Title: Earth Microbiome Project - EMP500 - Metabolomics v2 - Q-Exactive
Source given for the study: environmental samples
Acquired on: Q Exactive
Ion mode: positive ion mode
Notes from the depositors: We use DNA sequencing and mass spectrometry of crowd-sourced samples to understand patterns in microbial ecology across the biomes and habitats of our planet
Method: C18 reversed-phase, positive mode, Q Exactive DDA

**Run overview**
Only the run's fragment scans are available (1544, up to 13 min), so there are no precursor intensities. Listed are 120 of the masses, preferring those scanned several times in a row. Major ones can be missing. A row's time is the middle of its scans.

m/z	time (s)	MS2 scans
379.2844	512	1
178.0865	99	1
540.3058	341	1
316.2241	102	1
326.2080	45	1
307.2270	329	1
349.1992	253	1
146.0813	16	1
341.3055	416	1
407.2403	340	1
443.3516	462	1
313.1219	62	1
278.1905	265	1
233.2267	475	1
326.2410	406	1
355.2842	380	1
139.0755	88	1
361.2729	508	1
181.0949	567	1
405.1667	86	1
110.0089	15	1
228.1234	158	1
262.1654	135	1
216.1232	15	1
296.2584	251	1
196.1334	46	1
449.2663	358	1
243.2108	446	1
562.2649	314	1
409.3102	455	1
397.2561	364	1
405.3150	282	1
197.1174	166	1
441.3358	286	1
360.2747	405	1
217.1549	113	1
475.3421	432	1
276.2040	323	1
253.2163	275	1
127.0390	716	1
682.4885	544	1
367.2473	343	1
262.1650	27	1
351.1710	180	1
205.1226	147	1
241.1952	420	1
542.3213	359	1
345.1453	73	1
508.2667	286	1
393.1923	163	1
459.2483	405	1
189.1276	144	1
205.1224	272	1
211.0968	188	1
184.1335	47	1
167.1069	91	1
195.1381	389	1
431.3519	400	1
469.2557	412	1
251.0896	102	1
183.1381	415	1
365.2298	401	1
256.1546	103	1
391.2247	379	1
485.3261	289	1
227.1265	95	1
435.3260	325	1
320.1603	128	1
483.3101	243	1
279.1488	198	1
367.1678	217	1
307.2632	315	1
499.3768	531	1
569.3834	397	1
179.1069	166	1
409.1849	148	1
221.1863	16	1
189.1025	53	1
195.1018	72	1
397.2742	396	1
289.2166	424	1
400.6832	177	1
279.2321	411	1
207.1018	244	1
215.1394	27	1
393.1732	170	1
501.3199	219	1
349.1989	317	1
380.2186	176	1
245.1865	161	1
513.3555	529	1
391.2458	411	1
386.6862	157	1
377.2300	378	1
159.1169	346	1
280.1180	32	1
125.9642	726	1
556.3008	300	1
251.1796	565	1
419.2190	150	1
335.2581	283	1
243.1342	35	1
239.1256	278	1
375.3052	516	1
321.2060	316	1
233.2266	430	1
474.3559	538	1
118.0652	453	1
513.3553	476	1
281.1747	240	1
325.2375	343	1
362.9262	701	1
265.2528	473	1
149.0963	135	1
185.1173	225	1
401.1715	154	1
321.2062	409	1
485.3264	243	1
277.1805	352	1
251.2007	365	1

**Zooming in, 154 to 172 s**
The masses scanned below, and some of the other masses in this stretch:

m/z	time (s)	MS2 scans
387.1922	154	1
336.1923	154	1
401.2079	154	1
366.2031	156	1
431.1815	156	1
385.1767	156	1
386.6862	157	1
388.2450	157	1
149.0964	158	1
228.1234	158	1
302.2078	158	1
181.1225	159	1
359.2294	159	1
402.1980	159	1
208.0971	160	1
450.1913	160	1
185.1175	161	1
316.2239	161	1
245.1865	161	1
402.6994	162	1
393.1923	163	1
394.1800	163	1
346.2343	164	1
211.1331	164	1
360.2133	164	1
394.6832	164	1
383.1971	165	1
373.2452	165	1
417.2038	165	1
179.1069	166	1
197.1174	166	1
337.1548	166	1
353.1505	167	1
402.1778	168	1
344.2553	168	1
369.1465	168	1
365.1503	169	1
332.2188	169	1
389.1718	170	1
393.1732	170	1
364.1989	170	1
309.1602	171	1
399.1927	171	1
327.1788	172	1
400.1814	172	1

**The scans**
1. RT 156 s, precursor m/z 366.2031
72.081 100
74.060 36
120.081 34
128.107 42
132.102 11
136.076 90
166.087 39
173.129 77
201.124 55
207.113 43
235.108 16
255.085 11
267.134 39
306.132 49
Ion C18H28N3O5+, likely [M+H]+ of C18H27N3O5; structure open.
Peak assignments:
  m/z 72.081 C4H10N+
  m/z 74.060 C3H8NO+
  m/z 120.081 C8H10N+
  m/z 128.107 C7H14NO+
  m/z 132.102 C6H14NO2+
  m/z 136.076 C8H10NO+
  m/z 166.087 C9H12NO2+
  m/z 173.129 C8H17N2O2+
  m/z 201.124 C9H17N2O3+
  m/z 207.113 C11H15N2O2+
  m/z 235.108 C12H15N2O3+
  m/z 255.085 C10H13N3O5+•
  m/z 267.134 C13H19N2O4+ (C5H9NO lost)
Possible structures for C18H27N3O5 [M+H]+ (probability):
  Val-Thr-Phe, CC(C)C(N)C(=O)NC(C(=O)NC(Cc1ccccc1)C(=O)O)C(C)O: 48%
  Thr-Val-Phe, CC(C)C(NC(=O)C(N)C(C)O)C(=O)NC(Cc1ccccc1)C(=O)O: 4%
  other: 48%

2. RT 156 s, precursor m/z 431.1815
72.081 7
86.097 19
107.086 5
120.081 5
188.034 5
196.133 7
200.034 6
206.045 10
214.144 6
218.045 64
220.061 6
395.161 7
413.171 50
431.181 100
Ion C22H27N2O7+, likely [M+H]+ of C22H26N2O7; structure open.
Peak assignments:
  m/z 72.081 C4H10N+
  m/z 86.097 C5H12N+
  m/z 107.086 C8H11+
  m/z 120.081 C8H10N+
  m/z 188.034 C10H6NO3+
  m/z 196.133 C11H18NO2+
  m/z 200.034 C11H6NO3+
  m/z 206.045 C10H8NO4+
  m/z 214.144 C11H20NO3+
  m/z 218.045 C11H8NO4+
  m/z 220.061 C11H10NO4+
  m/z 395.161 C22H23N2O5+ (2 H2O lost)
  m/z 413.171 C22H25N2O6+ (H2O lost)
  m/z 431.181 C22H27N2O7+ (precursor)

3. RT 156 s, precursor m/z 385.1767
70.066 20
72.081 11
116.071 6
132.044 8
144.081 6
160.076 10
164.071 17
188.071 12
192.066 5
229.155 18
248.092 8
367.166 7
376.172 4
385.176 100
Best ion formula, uncertain: C21H25N2O5+.
Peak assignments:
  m/z 70.066 C4H8N+
  m/z 72.081 C4H10N+
  m/z 116.071 C5H10NO2+
  m/z 132.044 C8H6NO+
  m/z 144.081 C10H10N+
  m/z 160.076 C10H10NO+
  m/z 164.071 C9H10NO2+
  m/z 188.071 C11H10NO2+
  m/z 192.066 C10H10NO3+
  m/z 248.092 C13H14NO4+
  m/z 367.166 C21H23N2O4+ (H2O lost)
  m/z 385.176 C21H25N2O5+ (precursor)

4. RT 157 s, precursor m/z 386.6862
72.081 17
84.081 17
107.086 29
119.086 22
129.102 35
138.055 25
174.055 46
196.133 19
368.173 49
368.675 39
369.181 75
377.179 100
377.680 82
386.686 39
Mass differences fit H2O to 368.675. Low-mass fragments fit 138.055 C7H8NO2+, 129.102 C6H13N2O+, 119.086 C9H11+, 107.086 C8H11+, 84.081 C5H10N+, 72.081 C4H10N+. Often a marker: 84.081 (lysine or pipecolate immonium); isomers are possible.

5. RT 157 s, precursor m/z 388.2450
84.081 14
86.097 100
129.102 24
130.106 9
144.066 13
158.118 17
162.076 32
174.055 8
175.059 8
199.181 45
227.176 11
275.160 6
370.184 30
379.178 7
Ion C18H34N3O6+, likely [M+H]+ of C18H33N3O6; structure open.
Peak assignments:
  m/z 84.081 C5H10N+
  m/z 86.097 C5H12N+
  m/z 129.102 C6H13N2O+
  m/z 144.066 C6H10NO3+
  m/z 158.118 C8H16NO2+
  m/z 162.076 C6H12NO4+
  m/z 174.055 C10H8NO2+
  m/z 199.181 C11H23N2O+
  m/z 227.176 C12H23N2O2+
  m/z 275.160 C12H23N2O5+

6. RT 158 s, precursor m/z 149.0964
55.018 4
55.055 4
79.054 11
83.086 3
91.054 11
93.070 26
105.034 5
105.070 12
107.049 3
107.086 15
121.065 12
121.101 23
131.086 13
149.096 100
The ion is C10H13O+.
Peak assignments:
  m/z 55.018 C3H3O+ (C7H10 lost)
  m/z 55.055 C4H7+ (C6H6O lost)
  m/z 79.054 C6H7+ (C4H6O lost)
  m/z 83.086 C6H11+ (C4H2O lost)
  m/z 91.054 C7H7+ (C3H6O lost)
  m/z 93.070 C7H9+ (C3H4O lost)
  m/z 105.034 C7H5O+ (C3H8 lost)
  m/z 105.070 C8H9+ (C2H4O lost)
  m/z 107.049 C7H7O+ (C3H6 lost)
  m/z 107.086 C8H11+ (C2H2O lost)
  m/z 121.065 C8H9O+ (C2H4 lost)
  m/z 131.086 C10H11+ (H2O lost)
  m/z 149.096 C10H13O+ (precursor)

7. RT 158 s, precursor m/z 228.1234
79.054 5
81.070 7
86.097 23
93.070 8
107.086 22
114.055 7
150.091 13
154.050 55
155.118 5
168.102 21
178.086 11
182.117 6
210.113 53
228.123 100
The ion is C11H18NO4+.
Peak assignments:
  m/z 79.054 C6H7+
  m/z 81.070 C6H9+
  m/z 86.097 C5H12N+
  m/z 93.070 C7H9+
  m/z 107.086 C8H11+
  m/z 114.055 C5H8NO2+
  m/z 150.091 C9H12NO+ (C2H6O3 lost)
  m/z 154.050 C7H8NO3+ (C4H10O lost)
  m/z 168.102 C9H14NO2+ (C2H4O2 lost)
  m/z 178.086 C10H12NO2+
  m/z 182.117 C10H16NO2+ (CH2O2 lost)
  m/z 210.113 C11H16NO3+ (H2O lost)
  m/z 228.123 C11H18NO4+ (precursor)

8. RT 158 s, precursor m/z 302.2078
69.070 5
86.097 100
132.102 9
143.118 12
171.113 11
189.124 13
Ion C14H28N3O4+, likely [M+H]+ of C14H27N3O4; structure open.
Peak assignments:
  m/z 69.070 C5H9+
  m/z 86.097 C5H12N+
  m/z 132.102 C6H14NO2+
  m/z 143.118 C7H15N2O+
  m/z 171.113 C8H15N2O2+
  m/z 189.124 C8H17N2O3+
Possible structures for C14H27N3O4 [M+H]+ (probability):
  CC(C)CC(N)C(=O)NCC(=O)NC(CC(C)C)C(=O)O: 13%
  Leu-Gly-Ile, CCC(C)C(NC(=O)CNC(=O)C(N)CC(C)C)C(=O)O: 8%
  Ile-Gly-Leu, CCC(C)C(N)C(=O)NCC(=O)NC(CC(C)C)C(=O)O: 7%
  Ile-Gly-Ile, CCC(C)C(N)C(=O)NCC(=O)NC(C(=O)O)C(C)CC: 5%
  other: 67%

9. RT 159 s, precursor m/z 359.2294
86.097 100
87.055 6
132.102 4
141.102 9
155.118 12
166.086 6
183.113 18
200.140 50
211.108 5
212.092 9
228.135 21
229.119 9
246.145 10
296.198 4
[M+H]+ of C16H30N4O5; a weak lead is Leu-Asn-Ile, CCC(C)C(NC(=O)C(CC(N)=O)NC(=O)C(N)CC(C)C)C(=O)O or something close to it.
Peak assignments:
  m/z 86.097 C5H12N+
  m/z 87.055 C3H7N2O+
  m/z 132.102 C6H14NO2+
  m/z 141.102 C7H13N2O+
  m/z 155.118 C8H15N2O+
  m/z 166.086 C9H12NO2+
  m/z 183.113 C9H15N2O2+
  m/z 200.140 C9H18N3O2+
  m/z 211.108 C10H15N2O3+
  m/z 212.092 C10H14NO4+
  m/z 228.135 C10H18N3O3+
  m/z 229.119 C10H17N2O4+
  m/z 246.145 C10H20N3O4+
Possible structures for C16H30N4O5 [M+H]+ (probability):
  Leu-Asn-Ile, CCC(C)C(NC(=O)C(CC(N)=O)NC(=O)C(N)CC(C)C)C(=O)O: 17%
  Ile-Asn-Ile, CCC(C)C(N)C(=O)NC(CC(N)=O)C(=O)NC(C(=O)O)C(C)CC: 12%
  Ile-Asn-Leu, CCC(C)C(N)C(=O)NC(CC(N)=O)C(=O)NC(CC(C)C)C(=O)O: 7%
  Leu-Asn-Leu, CC(C)CC(N)C(=O)NC(CC(N)=O)C(=O)NC(CC(C)C)C(=O)O: 6%
  other: 58%

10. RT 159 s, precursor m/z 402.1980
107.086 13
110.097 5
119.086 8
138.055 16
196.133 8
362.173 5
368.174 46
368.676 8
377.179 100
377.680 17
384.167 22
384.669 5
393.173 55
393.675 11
Low-mass fragments fit 138.055 C7H8NO2+, 119.086 C9H11+, 107.086 C8H11+.

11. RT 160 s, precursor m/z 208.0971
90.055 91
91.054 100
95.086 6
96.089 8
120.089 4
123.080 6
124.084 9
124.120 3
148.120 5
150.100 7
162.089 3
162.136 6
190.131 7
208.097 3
Ion C11H14NO3+, likely [M+H]+ of C11H13NO3; structure open.
Peak assignments:
  m/z 90.055 C3H8NO2+
  m/z 91.054 C7H7+
  m/z 95.086 C7H11+
  m/z 123.080 C8H11O+ (C3H3NO2 lost)
  m/z 208.097 C11H14NO3+ (precursor)
Possible structures for C11H13NO3 [M+H]+ (probability):
  phenylacetylalanine, CC(NC(=O)Cc1ccccc1)C(=O)O: 20%
  other: 80%

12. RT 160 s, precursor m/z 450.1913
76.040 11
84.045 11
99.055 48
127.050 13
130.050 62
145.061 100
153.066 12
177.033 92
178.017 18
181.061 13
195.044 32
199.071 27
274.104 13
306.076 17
Ion C18H32N3O8S+, likely [M+H]+ of C18H31N3O8S; structure open. Likely class: Carboxylic acids and derivatives.
Peak assignments:
  m/z 76.040 C2H6NO2+
  m/z 84.045 C4H6NO+
  m/z 99.055 C4H7N2O+
  m/z 127.050 C5H7N2O2+
  m/z 130.050 C5H8NO3+
  m/z 145.061 C5H9N2O3+
  m/z 153.066 C7H9N2O2+
  m/z 178.017 C5H8NO4S+
  m/z 181.061 C8H9N2O3+
  m/z 199.071 C8H11N2O4+
  m/z 274.104 C10H16N3O6+
  m/z 306.076 C10H16N3O6S+

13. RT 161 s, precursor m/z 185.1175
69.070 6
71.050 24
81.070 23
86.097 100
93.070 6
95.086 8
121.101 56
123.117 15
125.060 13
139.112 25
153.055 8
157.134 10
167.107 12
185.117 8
Mass differences fit H2O to 167.107, CH2O2 to 139.112. Low-mass fragments fit 167.107 C10H15O2+, 139.112 C9H15O+, 125.060 C7H9O2+, 123.117 C9H15+, 95.086 C7H11+, 93.070 C7H9+, 81.070 C6H9+, 71.050 C4H7O+, 69.070 C5H9+.

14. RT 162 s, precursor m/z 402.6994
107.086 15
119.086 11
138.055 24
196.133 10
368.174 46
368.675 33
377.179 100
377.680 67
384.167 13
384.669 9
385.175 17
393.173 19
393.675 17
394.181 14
Low-mass fragments fit 138.055 C7H8NO2+, 119.086 C9H11+, 107.086 C8H11+.

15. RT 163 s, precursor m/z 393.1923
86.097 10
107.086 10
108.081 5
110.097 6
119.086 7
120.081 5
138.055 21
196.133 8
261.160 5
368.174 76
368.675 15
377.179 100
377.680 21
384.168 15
Low-mass fragments fit 138.055 C7H8NO2+, 119.086 C9H11+, 110.097 C7H12N+, 108.081 C7H10N+, 107.086 C8H11+, 86.097 C5H12N+.

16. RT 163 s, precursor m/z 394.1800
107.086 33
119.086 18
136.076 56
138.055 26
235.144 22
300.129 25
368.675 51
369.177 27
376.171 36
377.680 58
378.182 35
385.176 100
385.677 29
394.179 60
Low-mass fragments fit 138.055 C7H8NO2+, 136.076 C8H10NO+, 119.086 C9H11+, 107.086 C8H11+. Often a marker: 136.076 (tyrosine immonium); isomers are possible.

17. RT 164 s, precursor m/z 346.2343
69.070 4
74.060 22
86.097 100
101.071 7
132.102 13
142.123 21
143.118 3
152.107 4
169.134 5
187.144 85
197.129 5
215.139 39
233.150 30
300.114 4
Ion C16H32N3O5+, likely [M+H]+ of C16H31N3O5; structure open. Likely class: Polypeptides.
Peak assignments:
  m/z 74.060 C3H8NO+
  m/z 86.097 C5H12N+
  m/z 101.071 C4H9N2O+
  m/z 132.102 C6H14NO2+
  m/z 142.123 C8H16NO+
  m/z 152.107 C9H14NO+
  m/z 169.134 C9H17N2O+
  m/z 187.144 C9H19N2O2+
  m/z 197.129 C10H17N2O2+
  m/z 215.139 C10H19N2O3+
  m/z 233.150 C10H21N2O4+
Possible structures for C16H31N3O5 [M+H]+ (probability):
  Thr-Ile-Ile, CCC(C)C(NC(=O)C(NC(=O)C(N)C(C)O)C(C)CC)C(=O)O: 13%
  Thr-Ile-Leu, CCC(C)C(NC(=O)C(N)C(C)O)C(=O)NC(CC(C)C)C(=O)O: 7%
  Thr-Leu-Ile, CCC(C)C(NC(=O)C(CC(C)C)NC(=O)C(N)C(C)O)C(=O)O: 5%
  other: 75%

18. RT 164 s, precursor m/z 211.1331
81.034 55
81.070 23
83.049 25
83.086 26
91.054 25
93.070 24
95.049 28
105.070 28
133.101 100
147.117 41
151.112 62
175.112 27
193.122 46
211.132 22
[M+H]+ of C12H18O3, probably Jasmonic acid, CCC=CCC1C(=O)CCC1CC(=O)O.
Peak assignments:
  m/z 81.034 C5H5O+
  m/z 81.070 C6H9+
  m/z 83.049 C5H7O+
  m/z 83.086 C6H11+
  m/z 91.054 C7H7+
  m/z 93.070 C7H9+
  m/z 95.049 C6H7O+
  m/z 105.070 C8H9+
  m/z 151.112 C10H15O+ (piece *C1CCC(=O)C1CC=CCC)
  m/z 175.112 C12H15O+ (2 H2O lost)
  m/z 193.122 C12H17O2+ (H2O lost)
  m/z 211.132 C12H19O3+ (precursor)
Possible structures for C12H18O3 [M+H]+ (probability):
  Jasmonic acid, CCC=CCC1C(=O)CCC1CC(=O)O: 80%
  other: 20%

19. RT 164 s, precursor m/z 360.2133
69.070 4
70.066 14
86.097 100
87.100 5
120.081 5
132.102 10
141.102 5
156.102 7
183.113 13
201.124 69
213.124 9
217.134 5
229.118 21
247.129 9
Ion C16H30N3O6+, likely [M+H]+ of C16H29N3O6; structure open.
Peak assignments:
  m/z 70.066 C4H8N+
  m/z 86.097 C5H12N+
  m/z 120.081 C8H10N+
  m/z 132.102 C6H14NO2+
  m/z 141.102 C7H13N2O+
  m/z 156.102 C8H14NO2+
  m/z 183.113 C9H15N2O2+
  m/z 201.124 C9H17N2O3+
  m/z 213.124 C10H17N2O3+
  m/z 217.134 C13H17N2O+
  m/z 229.118 C10H17N2O4+
  m/z 247.129 C10H19N2O5+
Possible structures for C16H29N3O6 [M+H]+ (probability):
  Ile-Asp-Ile, CCC(C)C(N)C(=O)NC(CC(=O)O)C(=O)NC(C(=O)O)C(C)CC: 13%
  Leu-Asp-Ile, CCC(C)C(NC(=O)C(CC(=O)O)NC(=O)C(N)CC(C)C)C(=O)O: 8%
  Ile-Asp-Leu, CCC(C)C(N)C(=O)NC(CC(=O)O)C(=O)NC(CC(C)C)C(=O)O: 6%
  Leu-Asp-Leu, CC(C)CC(N)C(=O)NC(CC(=O)O)C(=O)NC(CC(C)C)C(=O)O: 6%
  other: 67%

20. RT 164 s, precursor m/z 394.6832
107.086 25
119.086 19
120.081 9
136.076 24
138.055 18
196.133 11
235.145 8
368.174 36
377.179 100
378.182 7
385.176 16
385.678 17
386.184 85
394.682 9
Low-mass fragments fit 138.055 C7H8NO2+, 136.076 C8H10NO+, 120.081 C8H10N+, 119.086 C9H11+, 107.086 C8H11+. Often a marker: 136.076 (tyrosine immonium); isomers are possible.

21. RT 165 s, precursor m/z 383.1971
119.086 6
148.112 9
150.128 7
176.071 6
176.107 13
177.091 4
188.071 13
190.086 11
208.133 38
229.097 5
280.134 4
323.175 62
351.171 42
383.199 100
Formula candidates: C22H27N2O4+, score 0.85. Top candidate: [M+H]+ of C22H26N2O4. Assuming C22H27N2O4+: fragment formulas: 351.171 C21H23N2O3+, 323.175 C20H23N2O2+, 280.134 C18H18NO2+, 229.097 C13H13N2O2+, 208.133 C12H18NO2+, 190.086 C11H12NO2+, 188.071 C11H10NO2+, 177.091 C11H13O2+, 176.107 C11H14NO+, 176.071 C10H10NO2+, 150.128 C10H16N+, 148.112 C10H14N+, 119.086 C9H11+. Mass differences fit CH4O to 351.171, C2H4O2 to 323.175.

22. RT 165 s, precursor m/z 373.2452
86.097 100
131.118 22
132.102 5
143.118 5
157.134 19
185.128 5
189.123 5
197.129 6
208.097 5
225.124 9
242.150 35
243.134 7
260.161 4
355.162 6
[M+H]+ of C17H32N4O5; a weak lead is Gln-Leu-Ile, CCC(C)C(NC(=O)C(CC(C)C)NC(=O)C(N)CCC(N)=O)C(=O)O or something close to it.
Peak assignments:
  m/z 86.097 C5H12N+
  m/z 131.118 C6H15N2O+
  m/z 132.102 C6H14NO2+
  m/z 143.118 C7H15N2O+
  m/z 157.134 C8H17N2O+
  m/z 185.128 C9H17N2O2+
  m/z 189.123 C8H17N2O3+
  m/z 197.129 C10H17N2O2+
  m/z 225.124 C11H17N2O3+
  m/z 242.150 C11H20N3O3+
  m/z 243.134 C11H19N2O4+

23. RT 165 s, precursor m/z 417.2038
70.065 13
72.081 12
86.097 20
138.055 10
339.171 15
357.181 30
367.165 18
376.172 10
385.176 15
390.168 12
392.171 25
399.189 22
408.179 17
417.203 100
Low-mass fragments fit 138.055 C7H8NO2+, 86.097 C5H12N+, 72.081 C4H10N+, 70.065 C4H8N+. Often a marker: 86.097 (leucine or isoleucine immonium), 70.065 (proline immonium); isomers are possible.

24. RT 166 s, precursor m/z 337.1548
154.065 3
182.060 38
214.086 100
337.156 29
Ion C20H21N2O3+, likely [M+H]+ of C20H20N2O3; structure open.
Peak assignments:
  m/z 182.060 C12H8NO+
  m/z 214.086 C13H12NO2+
  m/z 337.156 C20H21N2O3+ (precursor)

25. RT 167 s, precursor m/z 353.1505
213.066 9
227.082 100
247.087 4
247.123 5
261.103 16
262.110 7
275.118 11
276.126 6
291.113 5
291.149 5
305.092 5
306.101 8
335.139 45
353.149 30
Ion C20H21N2O4+, likely [M+H]+ of C20H20N2O4; structure open.
Peak assignments:
  m/z 213.066 C12H9N2O2+
  m/z 227.082 C13H11N2O2+
  m/z 247.087 C16H11N2O+
  m/z 247.123 C17H15N2+
  m/z 261.103 C17H13N2O+ (C3H8O3 lost)
  m/z 275.118 C18H15N2O+ (C2H6O3 lost)
  m/z 291.113 C18H15N2O2+ (C2H6O2 lost)
  m/z 291.149 C19H19N2O+ (CH2O3 lost)
  m/z 305.092 C18H13N2O3+
  m/z 335.139 C20H19N2O3+ (H2O lost)
  m/z 353.149 C20H21N2O4+ (precursor)

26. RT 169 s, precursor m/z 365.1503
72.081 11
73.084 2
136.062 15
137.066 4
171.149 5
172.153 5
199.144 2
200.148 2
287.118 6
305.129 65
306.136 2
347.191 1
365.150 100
Ion C21H21N2O4+, likely [M+H]+ of C21H20N2O4; structure open. This scan alone may not settle the call.
Peak assignments:
  m/z 72.081 C4H10N+
  m/z 287.118 C19H15N2O+ (C2H6O3 lost)
  m/z 305.129 C19H17N2O2+ (C2H4O2 lost)
  m/z 365.150 C21H21N2O4+ (precursor)
Possible structures for C21H20N2O4 [M+H]+ (probability):
  CCC(O)(C(=O)OC)c1cc2n(c(=O)c1C)Cc1cc3ccccc3nc1-2: 8%
  CCC1(O)c2cc3n(c(=O)c2COC1OC)Cc1cc2ccccc2nc1-3: 4%
  other: 88%

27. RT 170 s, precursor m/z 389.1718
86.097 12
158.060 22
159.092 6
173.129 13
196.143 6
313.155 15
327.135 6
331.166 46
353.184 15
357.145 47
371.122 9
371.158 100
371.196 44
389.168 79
Mass differences fit CH4O to 357.145. Low-mass fragments fit 173.129 C8H17N2O2+, 159.092 C10H11N2+, 86.097 C5H12N+.

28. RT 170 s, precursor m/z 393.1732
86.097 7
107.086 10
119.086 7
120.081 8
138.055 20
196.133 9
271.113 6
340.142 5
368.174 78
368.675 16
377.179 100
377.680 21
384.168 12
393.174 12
Low-mass fragments fit 138.055 C7H8NO2+, 120.081 C8H10N+, 119.086 C9H11+, 107.086 C8H11+, 86.097 C5H12N+.

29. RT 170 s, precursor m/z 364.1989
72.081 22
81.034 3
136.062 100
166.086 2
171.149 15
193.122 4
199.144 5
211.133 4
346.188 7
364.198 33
Ion C17H26N5O4+, likely [M+H]+ of C17H25N5O4; structure open.
Peak assignments:
  m/z 72.081 C4H10N+
  m/z 136.062 C5H6N5+
  m/z 171.149 C9H19N2O+
  m/z 199.144 C10H19N2O2+
  m/z 346.188 C17H24N5O3+ (H2O lost)
  m/z 364.198 C17H26N5O4+ (precursor)

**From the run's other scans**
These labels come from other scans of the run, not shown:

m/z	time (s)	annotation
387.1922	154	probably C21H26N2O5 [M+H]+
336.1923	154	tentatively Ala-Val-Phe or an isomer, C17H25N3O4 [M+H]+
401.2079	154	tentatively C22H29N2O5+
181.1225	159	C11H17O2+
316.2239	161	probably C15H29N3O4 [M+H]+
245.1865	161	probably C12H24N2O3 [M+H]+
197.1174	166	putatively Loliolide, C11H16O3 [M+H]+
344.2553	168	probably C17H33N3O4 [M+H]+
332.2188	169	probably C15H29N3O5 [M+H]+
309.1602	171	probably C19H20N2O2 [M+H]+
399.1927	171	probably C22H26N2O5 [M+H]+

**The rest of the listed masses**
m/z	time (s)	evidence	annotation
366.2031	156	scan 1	probably C18H27N3O5 [M+H]+
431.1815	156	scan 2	probably C22H26N2O7 [M+H]+
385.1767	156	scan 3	tentatively C21H25N2O5+
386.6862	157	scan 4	unknown
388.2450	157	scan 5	probably C18H33N3O6 [M+H]+
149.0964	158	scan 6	C10H13O+
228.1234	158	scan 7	C11H18NO4+
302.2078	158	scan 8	probably C14H27N3O4 [M+H]+
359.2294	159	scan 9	tentatively Leu-Asn-Ile or an isomer, C16H30N4O5 [M+H]+
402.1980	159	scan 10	unknown
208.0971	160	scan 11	probably C11H13NO3 [M+H]+
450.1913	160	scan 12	probably C18H31N3O8S [M+H]+
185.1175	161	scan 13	unknown
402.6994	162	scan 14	unknown
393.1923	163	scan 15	unknown
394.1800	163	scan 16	unknown
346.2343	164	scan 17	probably C16H31N3O5 [M+H]+
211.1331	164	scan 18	likely Jasmonic acid, C12H18O3 [M+H]+
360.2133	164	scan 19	probably C16H29N3O6 [M+H]+
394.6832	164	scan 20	unknown
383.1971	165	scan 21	unknown
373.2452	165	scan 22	tentatively Gln-Leu-Ile or an isomer, C17H32N4O5 [M+H]+
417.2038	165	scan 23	unknown
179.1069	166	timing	probably [M+H-H2O]+ of the molecule that gives 197.1174 (putatively Loliolide)
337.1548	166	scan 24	probably C20H20N2O3 [M+H]+
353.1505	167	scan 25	probably C20H20N2O4 [M+H]+
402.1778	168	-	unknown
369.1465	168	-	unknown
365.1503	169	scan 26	probably C21H20N2O4 [M+H]+
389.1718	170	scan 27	unknown
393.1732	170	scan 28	unknown
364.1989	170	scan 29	probably C17H25N5O4 [M+H]+
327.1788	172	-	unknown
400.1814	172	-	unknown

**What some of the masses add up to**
- At 166 s, 2 masses probably come from one molecule, putatively Loliolide (C11H16O3): 197.1174 [M+H]+ and 179.1069 [M+H-H2O]+.